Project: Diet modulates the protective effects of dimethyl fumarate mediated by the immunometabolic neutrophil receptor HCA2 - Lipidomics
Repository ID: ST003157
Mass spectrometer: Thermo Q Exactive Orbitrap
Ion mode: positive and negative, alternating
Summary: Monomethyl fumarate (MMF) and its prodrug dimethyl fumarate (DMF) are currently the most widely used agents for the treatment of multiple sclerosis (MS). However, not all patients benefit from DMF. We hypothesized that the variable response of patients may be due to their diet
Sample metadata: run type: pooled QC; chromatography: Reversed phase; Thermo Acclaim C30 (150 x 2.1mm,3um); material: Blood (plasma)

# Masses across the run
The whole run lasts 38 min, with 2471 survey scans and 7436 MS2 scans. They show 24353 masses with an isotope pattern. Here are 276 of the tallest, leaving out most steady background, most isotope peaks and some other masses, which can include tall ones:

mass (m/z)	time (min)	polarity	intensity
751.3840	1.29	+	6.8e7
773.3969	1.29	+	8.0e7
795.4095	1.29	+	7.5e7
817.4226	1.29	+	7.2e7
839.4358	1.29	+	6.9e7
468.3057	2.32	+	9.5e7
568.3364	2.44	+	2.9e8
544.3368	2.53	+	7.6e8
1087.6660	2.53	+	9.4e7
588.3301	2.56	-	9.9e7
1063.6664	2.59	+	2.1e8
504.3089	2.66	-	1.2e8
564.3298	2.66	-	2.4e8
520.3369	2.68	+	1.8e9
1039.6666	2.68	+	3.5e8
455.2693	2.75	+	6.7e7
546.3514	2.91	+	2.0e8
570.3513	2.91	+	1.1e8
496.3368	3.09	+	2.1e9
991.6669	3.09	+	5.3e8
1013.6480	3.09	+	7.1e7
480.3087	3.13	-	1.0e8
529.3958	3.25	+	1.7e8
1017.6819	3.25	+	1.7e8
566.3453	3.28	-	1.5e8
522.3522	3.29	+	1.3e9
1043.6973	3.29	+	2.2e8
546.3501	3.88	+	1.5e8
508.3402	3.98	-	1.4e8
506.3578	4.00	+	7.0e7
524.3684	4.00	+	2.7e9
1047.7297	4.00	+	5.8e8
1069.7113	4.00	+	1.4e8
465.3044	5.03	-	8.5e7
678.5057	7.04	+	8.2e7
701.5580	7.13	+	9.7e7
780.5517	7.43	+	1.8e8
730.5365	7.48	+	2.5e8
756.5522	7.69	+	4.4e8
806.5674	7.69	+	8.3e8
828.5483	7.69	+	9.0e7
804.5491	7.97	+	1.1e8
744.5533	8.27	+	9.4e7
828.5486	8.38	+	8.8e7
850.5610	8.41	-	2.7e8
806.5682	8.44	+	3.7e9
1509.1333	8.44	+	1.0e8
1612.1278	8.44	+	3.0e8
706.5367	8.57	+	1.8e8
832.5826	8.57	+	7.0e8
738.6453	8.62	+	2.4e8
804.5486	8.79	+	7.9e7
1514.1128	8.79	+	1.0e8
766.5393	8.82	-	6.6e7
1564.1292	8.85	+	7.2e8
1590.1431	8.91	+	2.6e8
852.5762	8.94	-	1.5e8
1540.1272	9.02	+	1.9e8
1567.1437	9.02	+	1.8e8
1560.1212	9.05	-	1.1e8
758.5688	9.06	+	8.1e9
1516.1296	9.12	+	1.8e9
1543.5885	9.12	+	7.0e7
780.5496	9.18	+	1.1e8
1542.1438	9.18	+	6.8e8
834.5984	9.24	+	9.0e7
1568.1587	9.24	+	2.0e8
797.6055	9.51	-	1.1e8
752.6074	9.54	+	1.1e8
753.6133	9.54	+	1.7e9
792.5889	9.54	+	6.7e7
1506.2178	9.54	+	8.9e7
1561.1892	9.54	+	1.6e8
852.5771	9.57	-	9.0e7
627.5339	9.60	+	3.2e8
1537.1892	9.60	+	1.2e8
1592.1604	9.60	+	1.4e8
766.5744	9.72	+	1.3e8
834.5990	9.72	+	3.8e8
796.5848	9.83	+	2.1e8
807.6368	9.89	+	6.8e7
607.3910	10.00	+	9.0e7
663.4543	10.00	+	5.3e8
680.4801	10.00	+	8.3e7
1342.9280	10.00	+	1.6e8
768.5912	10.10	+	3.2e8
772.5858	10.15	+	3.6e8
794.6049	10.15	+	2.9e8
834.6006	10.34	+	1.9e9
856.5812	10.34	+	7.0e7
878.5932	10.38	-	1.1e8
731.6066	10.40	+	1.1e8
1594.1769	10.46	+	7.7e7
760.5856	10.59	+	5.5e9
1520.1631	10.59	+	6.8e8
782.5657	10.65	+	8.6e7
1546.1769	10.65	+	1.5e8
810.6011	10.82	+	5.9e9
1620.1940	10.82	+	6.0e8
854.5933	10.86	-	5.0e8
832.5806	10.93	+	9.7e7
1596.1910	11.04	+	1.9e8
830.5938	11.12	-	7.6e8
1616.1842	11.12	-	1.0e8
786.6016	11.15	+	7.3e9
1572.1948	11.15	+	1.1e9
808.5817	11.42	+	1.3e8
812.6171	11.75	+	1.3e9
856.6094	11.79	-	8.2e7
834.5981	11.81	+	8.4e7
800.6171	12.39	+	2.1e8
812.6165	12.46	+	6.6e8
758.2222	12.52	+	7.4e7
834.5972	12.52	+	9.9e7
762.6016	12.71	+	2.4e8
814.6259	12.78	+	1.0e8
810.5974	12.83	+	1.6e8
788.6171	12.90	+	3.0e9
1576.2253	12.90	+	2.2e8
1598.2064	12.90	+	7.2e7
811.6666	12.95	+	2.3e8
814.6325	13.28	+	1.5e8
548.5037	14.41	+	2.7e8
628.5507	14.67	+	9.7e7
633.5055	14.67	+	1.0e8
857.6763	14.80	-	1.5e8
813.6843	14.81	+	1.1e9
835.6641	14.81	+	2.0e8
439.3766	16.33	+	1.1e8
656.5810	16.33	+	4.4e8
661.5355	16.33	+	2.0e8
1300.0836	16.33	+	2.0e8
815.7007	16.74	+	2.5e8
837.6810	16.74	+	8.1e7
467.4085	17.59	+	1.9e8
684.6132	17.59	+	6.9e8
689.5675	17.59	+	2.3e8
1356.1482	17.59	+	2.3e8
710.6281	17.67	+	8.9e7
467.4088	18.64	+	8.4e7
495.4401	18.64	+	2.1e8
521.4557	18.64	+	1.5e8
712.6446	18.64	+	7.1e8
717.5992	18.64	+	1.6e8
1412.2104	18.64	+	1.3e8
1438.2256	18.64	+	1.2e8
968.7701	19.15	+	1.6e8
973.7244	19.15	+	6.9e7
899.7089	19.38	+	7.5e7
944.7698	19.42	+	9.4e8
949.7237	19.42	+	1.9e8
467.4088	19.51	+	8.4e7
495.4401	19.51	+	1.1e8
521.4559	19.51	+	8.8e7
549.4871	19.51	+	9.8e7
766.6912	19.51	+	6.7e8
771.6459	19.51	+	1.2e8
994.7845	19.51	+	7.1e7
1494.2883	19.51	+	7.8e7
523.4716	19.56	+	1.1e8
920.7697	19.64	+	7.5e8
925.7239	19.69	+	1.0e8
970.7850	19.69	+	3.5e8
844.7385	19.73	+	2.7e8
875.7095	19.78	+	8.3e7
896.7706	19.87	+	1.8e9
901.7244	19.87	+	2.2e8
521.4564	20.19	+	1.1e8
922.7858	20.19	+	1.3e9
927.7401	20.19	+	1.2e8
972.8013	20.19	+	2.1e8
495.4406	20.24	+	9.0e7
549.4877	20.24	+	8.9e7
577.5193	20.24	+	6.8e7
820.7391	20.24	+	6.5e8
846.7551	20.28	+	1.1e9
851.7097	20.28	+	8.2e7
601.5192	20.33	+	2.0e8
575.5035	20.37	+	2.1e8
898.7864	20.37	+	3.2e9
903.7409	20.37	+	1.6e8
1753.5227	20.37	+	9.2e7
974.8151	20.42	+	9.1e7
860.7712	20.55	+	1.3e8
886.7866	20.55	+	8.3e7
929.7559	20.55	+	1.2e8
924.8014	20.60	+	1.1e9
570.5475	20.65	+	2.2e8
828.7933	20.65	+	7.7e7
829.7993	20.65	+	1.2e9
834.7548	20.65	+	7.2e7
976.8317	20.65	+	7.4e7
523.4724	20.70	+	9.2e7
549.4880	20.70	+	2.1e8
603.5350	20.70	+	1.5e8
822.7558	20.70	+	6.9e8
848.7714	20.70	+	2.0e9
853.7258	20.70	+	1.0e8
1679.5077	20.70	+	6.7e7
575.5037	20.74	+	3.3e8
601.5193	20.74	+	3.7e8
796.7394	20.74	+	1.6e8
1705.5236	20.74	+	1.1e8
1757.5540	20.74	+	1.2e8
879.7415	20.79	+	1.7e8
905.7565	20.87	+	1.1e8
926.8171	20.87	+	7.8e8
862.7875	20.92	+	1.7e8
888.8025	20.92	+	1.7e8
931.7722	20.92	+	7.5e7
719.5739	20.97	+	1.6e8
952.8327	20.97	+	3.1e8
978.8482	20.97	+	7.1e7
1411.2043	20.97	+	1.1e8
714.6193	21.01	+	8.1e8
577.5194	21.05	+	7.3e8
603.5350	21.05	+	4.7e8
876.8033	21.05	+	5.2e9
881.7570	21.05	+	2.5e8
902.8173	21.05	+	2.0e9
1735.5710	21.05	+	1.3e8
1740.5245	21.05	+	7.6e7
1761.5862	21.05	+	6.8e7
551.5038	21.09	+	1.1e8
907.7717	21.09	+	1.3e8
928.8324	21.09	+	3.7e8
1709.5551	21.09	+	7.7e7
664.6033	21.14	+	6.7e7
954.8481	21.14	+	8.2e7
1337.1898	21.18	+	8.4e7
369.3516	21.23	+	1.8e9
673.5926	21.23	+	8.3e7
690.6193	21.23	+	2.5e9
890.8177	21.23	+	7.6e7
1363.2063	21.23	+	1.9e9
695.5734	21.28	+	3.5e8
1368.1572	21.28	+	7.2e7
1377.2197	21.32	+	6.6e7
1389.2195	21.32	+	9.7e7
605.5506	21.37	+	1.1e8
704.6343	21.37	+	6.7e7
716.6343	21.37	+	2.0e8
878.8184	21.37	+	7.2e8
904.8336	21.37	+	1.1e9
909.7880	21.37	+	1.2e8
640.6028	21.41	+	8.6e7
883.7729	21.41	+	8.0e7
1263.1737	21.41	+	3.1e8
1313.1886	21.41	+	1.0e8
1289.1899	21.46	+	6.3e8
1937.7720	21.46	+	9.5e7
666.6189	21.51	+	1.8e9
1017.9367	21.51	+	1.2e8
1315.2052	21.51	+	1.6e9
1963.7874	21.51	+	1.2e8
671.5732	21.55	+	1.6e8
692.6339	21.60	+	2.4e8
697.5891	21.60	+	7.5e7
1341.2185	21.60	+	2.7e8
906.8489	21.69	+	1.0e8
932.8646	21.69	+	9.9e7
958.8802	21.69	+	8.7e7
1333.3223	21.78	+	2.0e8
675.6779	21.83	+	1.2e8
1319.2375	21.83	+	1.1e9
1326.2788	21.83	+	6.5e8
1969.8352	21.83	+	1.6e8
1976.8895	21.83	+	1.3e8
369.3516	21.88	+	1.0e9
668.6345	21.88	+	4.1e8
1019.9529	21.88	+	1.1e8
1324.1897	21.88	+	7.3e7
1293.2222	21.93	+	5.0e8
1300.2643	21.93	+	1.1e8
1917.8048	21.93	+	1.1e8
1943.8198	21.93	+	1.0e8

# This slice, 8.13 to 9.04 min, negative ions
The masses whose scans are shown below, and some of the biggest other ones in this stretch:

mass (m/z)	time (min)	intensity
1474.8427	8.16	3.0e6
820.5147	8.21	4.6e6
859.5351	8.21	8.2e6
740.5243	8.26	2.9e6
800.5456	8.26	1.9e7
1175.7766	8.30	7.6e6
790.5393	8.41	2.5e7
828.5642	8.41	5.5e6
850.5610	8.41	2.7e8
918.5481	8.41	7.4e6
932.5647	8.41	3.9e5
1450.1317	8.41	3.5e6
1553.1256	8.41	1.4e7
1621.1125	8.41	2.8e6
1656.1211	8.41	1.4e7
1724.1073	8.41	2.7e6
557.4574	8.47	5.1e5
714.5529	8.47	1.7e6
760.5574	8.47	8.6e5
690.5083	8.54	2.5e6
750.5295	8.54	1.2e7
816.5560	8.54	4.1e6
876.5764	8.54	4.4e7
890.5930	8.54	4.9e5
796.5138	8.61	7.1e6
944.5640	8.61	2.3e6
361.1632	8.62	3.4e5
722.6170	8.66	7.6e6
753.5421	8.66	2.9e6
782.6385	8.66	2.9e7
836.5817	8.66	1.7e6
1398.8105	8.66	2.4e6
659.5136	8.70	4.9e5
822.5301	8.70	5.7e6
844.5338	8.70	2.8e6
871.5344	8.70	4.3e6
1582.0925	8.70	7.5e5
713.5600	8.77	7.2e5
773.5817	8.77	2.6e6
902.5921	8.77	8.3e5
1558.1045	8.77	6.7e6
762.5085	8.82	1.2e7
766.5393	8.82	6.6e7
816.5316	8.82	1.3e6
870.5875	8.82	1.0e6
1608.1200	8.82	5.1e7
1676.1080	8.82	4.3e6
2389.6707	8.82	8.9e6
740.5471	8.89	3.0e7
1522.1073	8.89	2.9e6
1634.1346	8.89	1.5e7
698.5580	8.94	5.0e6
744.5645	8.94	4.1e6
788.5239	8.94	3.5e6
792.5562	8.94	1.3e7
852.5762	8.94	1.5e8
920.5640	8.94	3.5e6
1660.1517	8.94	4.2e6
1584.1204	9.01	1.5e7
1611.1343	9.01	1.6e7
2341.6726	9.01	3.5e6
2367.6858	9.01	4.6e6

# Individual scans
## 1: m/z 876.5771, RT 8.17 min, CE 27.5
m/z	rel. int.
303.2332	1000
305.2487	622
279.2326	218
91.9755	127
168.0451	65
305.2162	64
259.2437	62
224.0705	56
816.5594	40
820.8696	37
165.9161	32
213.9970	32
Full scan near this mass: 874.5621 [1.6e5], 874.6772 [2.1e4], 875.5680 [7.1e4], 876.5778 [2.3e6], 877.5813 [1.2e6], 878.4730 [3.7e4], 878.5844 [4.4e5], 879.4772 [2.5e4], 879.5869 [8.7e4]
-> PC 20:3_20:4, C48H82NO8P, [M+HCOO]-; phosphatidylcholine by its class-specific fragments. Double-bond positions are not determined.
Peaks:
  168.0451: C11H6NO-
  224.0705: C7H15NO5P-
  259.2437: C19H31-
  279.2326: C18H31O2-
  303.2332: C20H31O2-
  305.2487: C20H33O2-

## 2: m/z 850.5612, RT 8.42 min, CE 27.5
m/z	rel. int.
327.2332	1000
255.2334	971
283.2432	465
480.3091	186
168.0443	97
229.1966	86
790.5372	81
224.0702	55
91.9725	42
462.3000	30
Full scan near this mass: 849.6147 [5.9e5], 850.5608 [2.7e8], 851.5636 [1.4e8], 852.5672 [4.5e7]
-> Lipid: PC 16:0_22:6 (C46H80NO8P, [M+HCOO]-).
Peaks:
  168.0443: C4H11NO4P-
  224.0702: C7H15NO5P-
  229.1966: C17H25-
  255.2334: C16H31O2-
  283.2432: C21H31-
  480.3091: C23H47NO7P-
  790.5372: C45H77NO8P- loss of C2H4O2

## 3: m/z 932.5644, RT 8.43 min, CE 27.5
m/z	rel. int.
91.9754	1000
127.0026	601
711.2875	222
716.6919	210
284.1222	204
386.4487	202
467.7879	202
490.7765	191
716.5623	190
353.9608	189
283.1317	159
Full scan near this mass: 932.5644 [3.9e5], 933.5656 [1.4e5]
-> Ion formula probably C49H84NNaO12P-. Another ion of the same compound would help confirm this. Estimated probability 0.86.
Peaks:
  127.0026: C3H4NaO4-

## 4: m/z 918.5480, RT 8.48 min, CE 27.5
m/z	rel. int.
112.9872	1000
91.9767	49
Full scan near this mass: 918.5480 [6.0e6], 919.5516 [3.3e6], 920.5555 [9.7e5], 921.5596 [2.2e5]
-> Elutes with scan 2, and together they fit one molecule, C46H80NO8P, as [M+HCOO]- there and [M+HCOO+HCOONa]- here. So this ion is probably C48H82NNaO12P-.

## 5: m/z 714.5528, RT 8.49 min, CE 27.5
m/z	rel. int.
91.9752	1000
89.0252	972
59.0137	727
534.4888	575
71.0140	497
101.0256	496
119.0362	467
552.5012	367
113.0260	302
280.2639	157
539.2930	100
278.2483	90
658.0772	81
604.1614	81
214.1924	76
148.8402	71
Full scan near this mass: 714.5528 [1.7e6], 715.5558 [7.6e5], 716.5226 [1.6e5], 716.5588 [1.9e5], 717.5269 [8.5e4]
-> Ion C40H76NO9-, likely [M-H]- of C40H77NO9; structure open. Estimated probability 0.89.
Peaks:
  59.0137: C2H3O2-
  71.0140: C3H3O2-
  89.0252: C3H5O3-
  101.0256: C4H5O3-
  119.0362: C4H7O4-
  278.2483: C18H32NO-
  280.2639: C18H34NO-
  534.4888: C34H64NO3-
  552.5012: C34H66NO4-

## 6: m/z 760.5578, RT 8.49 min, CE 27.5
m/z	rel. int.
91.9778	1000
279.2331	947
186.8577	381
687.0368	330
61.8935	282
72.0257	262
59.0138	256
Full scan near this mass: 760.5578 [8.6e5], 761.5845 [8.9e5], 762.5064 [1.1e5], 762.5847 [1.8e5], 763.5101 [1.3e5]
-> Elutes with scan 5, and the two masses fit one molecule, C40H77NO9, as [M-H]- there and [M+HCOO]- here. That would make the ion C41H78NO11-.

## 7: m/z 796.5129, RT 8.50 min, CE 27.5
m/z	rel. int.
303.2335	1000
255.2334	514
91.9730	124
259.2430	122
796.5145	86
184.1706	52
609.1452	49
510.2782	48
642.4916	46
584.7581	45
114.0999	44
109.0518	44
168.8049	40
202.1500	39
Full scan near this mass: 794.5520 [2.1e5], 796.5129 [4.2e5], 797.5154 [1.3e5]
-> Ion C43H75NO10P-, likely [M-H]- of C43H76NO10P; structure open. Estimated probability 0.74.
Peaks:
  109.0518: C3H9O4-
  184.1706: C11H22NO-
  255.2334: C16H31O2-
  259.2430: C19H31-
  303.2335: C20H31O2-
  642.4916: C36H69NO6P-
  796.5145: precursor

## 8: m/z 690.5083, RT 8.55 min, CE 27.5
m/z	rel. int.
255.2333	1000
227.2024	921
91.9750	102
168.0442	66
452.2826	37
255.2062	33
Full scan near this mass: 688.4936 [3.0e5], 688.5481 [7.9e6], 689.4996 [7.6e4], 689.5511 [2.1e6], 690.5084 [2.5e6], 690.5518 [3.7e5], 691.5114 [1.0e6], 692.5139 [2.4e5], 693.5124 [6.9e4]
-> Composition C37H73NO8P-; not identified further. Estimated probability 1.00.
Peaks:
  168.0442: C4H11NO4P-
  227.2024: C14H27O2-
  255.2333: C16H31O2-

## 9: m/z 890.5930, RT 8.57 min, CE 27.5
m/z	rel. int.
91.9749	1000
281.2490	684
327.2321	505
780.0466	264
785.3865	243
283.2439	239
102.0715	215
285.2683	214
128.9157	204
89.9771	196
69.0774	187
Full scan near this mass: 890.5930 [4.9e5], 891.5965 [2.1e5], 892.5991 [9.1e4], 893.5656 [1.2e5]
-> Composition C50H85NO10P-; not identified further. Estimated probability 0.91.
Peaks:
  281.2490: C18H33O2-
  283.2439: C21H31-

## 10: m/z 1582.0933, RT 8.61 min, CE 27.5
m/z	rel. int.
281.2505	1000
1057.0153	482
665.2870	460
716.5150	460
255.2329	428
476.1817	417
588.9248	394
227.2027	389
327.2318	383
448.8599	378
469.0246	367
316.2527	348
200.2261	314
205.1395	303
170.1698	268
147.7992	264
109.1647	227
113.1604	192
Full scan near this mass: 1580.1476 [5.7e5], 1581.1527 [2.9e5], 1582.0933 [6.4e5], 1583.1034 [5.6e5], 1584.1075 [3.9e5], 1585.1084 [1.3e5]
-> A weak lead: PE 40:6, C45H78NO8P, [2M-H]-. Another ion of the same compound would help confirm this. Estimated probability 0.63.
Peaks:
  227.2027: C14H27O2-
  255.2329: C16H31O2-
  281.2505: C18H33O2-

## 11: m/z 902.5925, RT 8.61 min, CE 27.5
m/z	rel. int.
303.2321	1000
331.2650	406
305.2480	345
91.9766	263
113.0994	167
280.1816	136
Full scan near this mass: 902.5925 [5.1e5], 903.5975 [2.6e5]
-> Ion C51H85NO10P-, likely [M+HCOO]- of C50H84NO8P; structure open. Estimated probability 0.84.
Peaks:
  303.2321: C20H31O2-
  305.2480: C20H33O2-
  331.2650: C22H35O2-

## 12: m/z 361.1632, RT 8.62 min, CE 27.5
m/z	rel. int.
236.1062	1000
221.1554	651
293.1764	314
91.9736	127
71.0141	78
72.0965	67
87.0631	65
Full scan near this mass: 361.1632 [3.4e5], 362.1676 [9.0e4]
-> By mass alone: 71.0141 C3H3O2-. Tentative formulas, best first: C20H25O6-, score 0.30. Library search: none.

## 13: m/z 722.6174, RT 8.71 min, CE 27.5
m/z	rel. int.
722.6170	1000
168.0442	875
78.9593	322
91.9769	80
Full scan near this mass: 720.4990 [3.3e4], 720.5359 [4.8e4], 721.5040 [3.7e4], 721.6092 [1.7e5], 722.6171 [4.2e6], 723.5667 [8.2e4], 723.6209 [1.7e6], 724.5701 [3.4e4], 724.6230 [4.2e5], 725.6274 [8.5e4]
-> Tentative formulas, best first: C39H85N3O6P-, score 0.35. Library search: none.

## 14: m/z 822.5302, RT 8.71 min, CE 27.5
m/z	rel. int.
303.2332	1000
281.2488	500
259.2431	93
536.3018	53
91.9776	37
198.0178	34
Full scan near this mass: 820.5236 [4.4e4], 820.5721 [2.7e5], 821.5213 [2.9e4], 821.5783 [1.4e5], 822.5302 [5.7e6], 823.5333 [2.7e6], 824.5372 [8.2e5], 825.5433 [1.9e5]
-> Likely the lipid PS 39:5 (C45H78NO10P, [M-H]-). Estimated probability 0.85.
Peaks:
  259.2431: C19H31-
  281.2488: C18H33O2-
  303.2332: C20H31O2-
  536.3018: C25H47NO9P-

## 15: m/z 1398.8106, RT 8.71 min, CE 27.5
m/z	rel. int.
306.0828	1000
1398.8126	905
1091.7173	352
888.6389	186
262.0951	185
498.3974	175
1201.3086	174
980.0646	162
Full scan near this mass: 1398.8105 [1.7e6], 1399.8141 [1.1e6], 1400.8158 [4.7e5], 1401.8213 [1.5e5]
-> Composition C67H120N3O27-; not identified further. Estimated probability 0.95. Likely class: Sphingolipids.
Peaks:
  262.0951: C10H16NO7-
  306.0828: C11H16NO9-
  498.3974: C32H52NO3-
  1398.8126: precursor

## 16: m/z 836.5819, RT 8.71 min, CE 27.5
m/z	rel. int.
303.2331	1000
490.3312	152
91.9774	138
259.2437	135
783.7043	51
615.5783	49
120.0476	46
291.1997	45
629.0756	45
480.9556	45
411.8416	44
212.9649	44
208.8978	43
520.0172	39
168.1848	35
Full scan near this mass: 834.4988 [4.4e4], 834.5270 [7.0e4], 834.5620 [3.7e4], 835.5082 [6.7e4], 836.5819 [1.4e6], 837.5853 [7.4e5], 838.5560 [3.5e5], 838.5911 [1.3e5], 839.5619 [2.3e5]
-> A weak lead: PC O-38:6, C46H82NO7P, [M+HCOO]-. A better scan would help confirm this. Estimated probability 0.67.
Peaks:
  259.2437: C19H31-
  303.2331: C20H31O2-
  490.3312: C25H49NO6P-

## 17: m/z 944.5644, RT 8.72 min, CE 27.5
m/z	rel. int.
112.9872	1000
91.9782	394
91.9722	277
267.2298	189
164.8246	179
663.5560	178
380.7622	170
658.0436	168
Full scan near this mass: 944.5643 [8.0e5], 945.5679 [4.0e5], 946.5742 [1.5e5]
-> This mass peaks at the same time as that of scan 1, and the two masses fit one molecule, C48H82NO8P, as [M+HCOO]- there and [M+HCOO+HCOONa]- here. So this ion is probably C50H84NNaO12P-.

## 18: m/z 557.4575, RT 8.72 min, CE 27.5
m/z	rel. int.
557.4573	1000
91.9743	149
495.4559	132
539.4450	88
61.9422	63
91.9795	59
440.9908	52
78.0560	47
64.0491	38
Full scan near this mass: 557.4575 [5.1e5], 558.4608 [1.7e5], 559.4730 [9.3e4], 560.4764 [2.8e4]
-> Ion formula probably C36H61O4-. The call may need more than this one scan.

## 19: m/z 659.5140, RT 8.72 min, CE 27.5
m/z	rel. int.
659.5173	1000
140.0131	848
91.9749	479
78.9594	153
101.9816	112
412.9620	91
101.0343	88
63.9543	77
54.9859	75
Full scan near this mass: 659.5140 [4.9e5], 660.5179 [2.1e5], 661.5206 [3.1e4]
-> Likely the lipid PE-Cer 34:1;O2 (C36H73N2O6P, [M-H]-). Estimated probability 0.70.
Peaks:
  78.9594: O3P-
  140.0131: C2H7NO4P-
  659.5173: precursor

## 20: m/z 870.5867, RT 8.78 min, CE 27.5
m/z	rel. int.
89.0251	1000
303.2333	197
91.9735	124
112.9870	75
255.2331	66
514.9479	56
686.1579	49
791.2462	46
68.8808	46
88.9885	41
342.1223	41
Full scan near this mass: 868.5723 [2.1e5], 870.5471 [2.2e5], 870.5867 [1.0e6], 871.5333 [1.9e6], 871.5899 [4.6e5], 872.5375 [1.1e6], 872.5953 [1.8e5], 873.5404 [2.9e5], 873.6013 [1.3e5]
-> Ion formula probably C47H85NO11P-. Another ion of the same compound would help confirm this. Estimated probability 0.75.
Peaks:
  88.9885: C2HO4-
  89.0251: C3H5O3-
  255.2331: C16H31O2-
  303.2333: C20H31O2-
  342.1223: C15H20NO8-

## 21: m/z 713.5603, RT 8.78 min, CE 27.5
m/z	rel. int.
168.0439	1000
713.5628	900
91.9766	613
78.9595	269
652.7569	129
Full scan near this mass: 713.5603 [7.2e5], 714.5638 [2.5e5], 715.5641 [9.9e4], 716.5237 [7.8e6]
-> Likely the lipid SM 35:2;O2 (C40H79N2O6P, [M-H]-). Estimated probability 0.83.
Peaks:
  78.9595: O3P-
  168.0439: C4H11NO4P-
  713.5628: precursor

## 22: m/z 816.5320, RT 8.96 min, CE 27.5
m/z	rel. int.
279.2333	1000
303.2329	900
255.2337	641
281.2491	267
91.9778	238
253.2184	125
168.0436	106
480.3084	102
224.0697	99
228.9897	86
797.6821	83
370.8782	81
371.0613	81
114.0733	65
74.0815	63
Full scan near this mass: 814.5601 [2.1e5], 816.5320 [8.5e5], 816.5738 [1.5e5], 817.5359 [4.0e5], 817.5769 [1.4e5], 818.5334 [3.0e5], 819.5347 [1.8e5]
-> Likely the lipid PC 36:4 (C44H80NO8P, [M+Cl]-). A better scan would help confirm this. Estimated probability 0.73.
Peaks:
  253.2184: C16H29O2-
  255.2337: C16H31O2-
  279.2333: C18H31O2-
  281.2491: C18H33O2-
  303.2329: C20H31O2-
  371.0613: C20H17ClO3P-

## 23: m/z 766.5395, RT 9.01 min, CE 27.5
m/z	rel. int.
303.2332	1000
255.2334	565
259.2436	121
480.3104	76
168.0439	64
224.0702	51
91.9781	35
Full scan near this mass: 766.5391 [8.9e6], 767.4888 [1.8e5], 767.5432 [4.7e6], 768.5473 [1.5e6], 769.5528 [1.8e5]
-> Ion C43H77NO8P-, likely [M-H]- of C43H78NO8P; structure open. Estimated probability 1.00.
Structure candidates for C43H78NO8P [M-H]-, most likely first:
  CCCCCC=CCC=CCC=CCC=CCCCC(=O)OC(COC(=O)CCCCCCCCCCCCCCC)COP(=O)(O)OCCN(C)C 17%
  CCC=CCC=CCC=CCC=CCCCCCCC(=O)OCC(COP(=O)(O)OCCN(C)C)OC(=O)CCCCCCCCCCCCCCC 6%
  other 77%
Peaks:
  168.0439: C4H11NO4P-
  224.0702: C7H15NO5P-
  255.2334: C16H31O2-
  259.2436: C19H31-
  303.2332: C20H31O2-
  480.3104: C23H47NO7P-

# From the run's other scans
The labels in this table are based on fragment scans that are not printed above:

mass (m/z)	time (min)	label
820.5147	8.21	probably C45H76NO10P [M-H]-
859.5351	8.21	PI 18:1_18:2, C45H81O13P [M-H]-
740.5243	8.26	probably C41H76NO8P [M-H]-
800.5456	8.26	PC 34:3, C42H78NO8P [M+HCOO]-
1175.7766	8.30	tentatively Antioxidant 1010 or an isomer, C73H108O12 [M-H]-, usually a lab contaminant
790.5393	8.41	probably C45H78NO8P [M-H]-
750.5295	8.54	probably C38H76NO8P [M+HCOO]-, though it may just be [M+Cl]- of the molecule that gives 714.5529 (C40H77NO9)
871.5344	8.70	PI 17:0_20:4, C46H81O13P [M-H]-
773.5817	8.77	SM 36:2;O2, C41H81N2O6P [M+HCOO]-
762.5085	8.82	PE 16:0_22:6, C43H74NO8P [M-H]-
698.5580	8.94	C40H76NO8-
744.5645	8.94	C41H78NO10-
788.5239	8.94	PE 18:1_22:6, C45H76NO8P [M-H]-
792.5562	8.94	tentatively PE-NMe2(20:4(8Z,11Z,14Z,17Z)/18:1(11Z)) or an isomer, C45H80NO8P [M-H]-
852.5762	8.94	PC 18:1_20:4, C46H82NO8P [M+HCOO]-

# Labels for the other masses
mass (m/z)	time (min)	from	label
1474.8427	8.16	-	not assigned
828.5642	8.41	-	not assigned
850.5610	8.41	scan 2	PC 16:0_22:6, C46H80NO8P [M+HCOO]-
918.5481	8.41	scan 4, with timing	probably [M+HCOO+HCOONa]- of the molecule that gives 850.5610 (PC 16:0_22:6)
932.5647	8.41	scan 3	tentatively C49H84NNaO12P-
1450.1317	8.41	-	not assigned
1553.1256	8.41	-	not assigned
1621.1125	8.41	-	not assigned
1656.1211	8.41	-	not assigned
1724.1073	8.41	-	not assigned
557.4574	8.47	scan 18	tentatively C36H61O4-
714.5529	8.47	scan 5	probably C40H77NO9 [M-H]-
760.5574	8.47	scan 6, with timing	probably [M+HCOO]- of the molecule that gives 714.5529 (C40H77NO9)
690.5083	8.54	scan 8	C37H73NO8P-
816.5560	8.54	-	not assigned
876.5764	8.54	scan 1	PC 20:3_20:4, C48H82NO8P [M+HCOO]-
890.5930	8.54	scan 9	C50H85NO10P-
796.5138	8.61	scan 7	probably C43H76NO10P [M-H]-
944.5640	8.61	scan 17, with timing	probably [M+HCOO+HCOONa]- of the molecule that gives 876.5764 (PC 20:3_20:4)
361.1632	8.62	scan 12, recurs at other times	not assigned (perhaps background, or a peak's tail)
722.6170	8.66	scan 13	not assigned
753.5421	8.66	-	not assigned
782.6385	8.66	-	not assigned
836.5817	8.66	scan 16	tentatively PC O-38:6, C46H82NO7P [M+HCOO]-
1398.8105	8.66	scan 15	C67H120N3O27-
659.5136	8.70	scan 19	likely PE-Cer 34:1;O2, C36H73N2O6P [M-H]-
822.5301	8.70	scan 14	likely PS 39:5, C45H78NO10P [M-H]-
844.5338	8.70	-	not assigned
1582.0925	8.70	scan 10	tentatively PE 40:6, C45H78NO8P [2M-H]-
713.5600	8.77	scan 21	likely SM 35:2;O2, C40H79N2O6P [M-H]-
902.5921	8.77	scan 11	probably C50H84NO8P [M+HCOO]-
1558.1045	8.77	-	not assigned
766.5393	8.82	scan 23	probably C43H78NO8P [M-H]-
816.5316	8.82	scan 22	likely PC 36:4, C44H80NO8P [M+Cl]-
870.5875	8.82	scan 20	tentatively C47H85NO11P-
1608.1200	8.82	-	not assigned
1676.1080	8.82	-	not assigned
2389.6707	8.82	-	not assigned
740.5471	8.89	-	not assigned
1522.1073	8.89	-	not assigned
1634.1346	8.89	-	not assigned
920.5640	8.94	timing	probably [M+HCOO+HCOONa]- of the molecule that gives 852.5762 (PC 18:1_20:4)
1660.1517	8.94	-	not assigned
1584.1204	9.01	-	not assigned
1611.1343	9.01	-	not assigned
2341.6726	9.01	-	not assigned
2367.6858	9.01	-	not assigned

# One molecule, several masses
- At 8.41 min, 2 masses probably come from one molecule, PC 16:0_22:6 (C46H80NO8P): 850.5610 [M+HCOO]- and 918.5481 [M+HCOO+HCOONa]-.
- At 8.47 min, 2 masses probably come from one molecule, C40H77NO9: 714.5529 [M-H]- and 760.5574 [M+HCOO]-.
- At 8.54 min, 2 masses probably come from one molecule, PC 20:3_20:4 (C48H82NO8P): 876.5764 [M+HCOO]- and 944.5640 [M+HCOO+HCOONa]-.
- At 8.94 min, 2 masses probably come from one molecule, PC 18:1_20:4 (C46H82NO8P): 852.5762 [M+HCOO]- and 920.5640 [M+HCOO+HCOONa]-.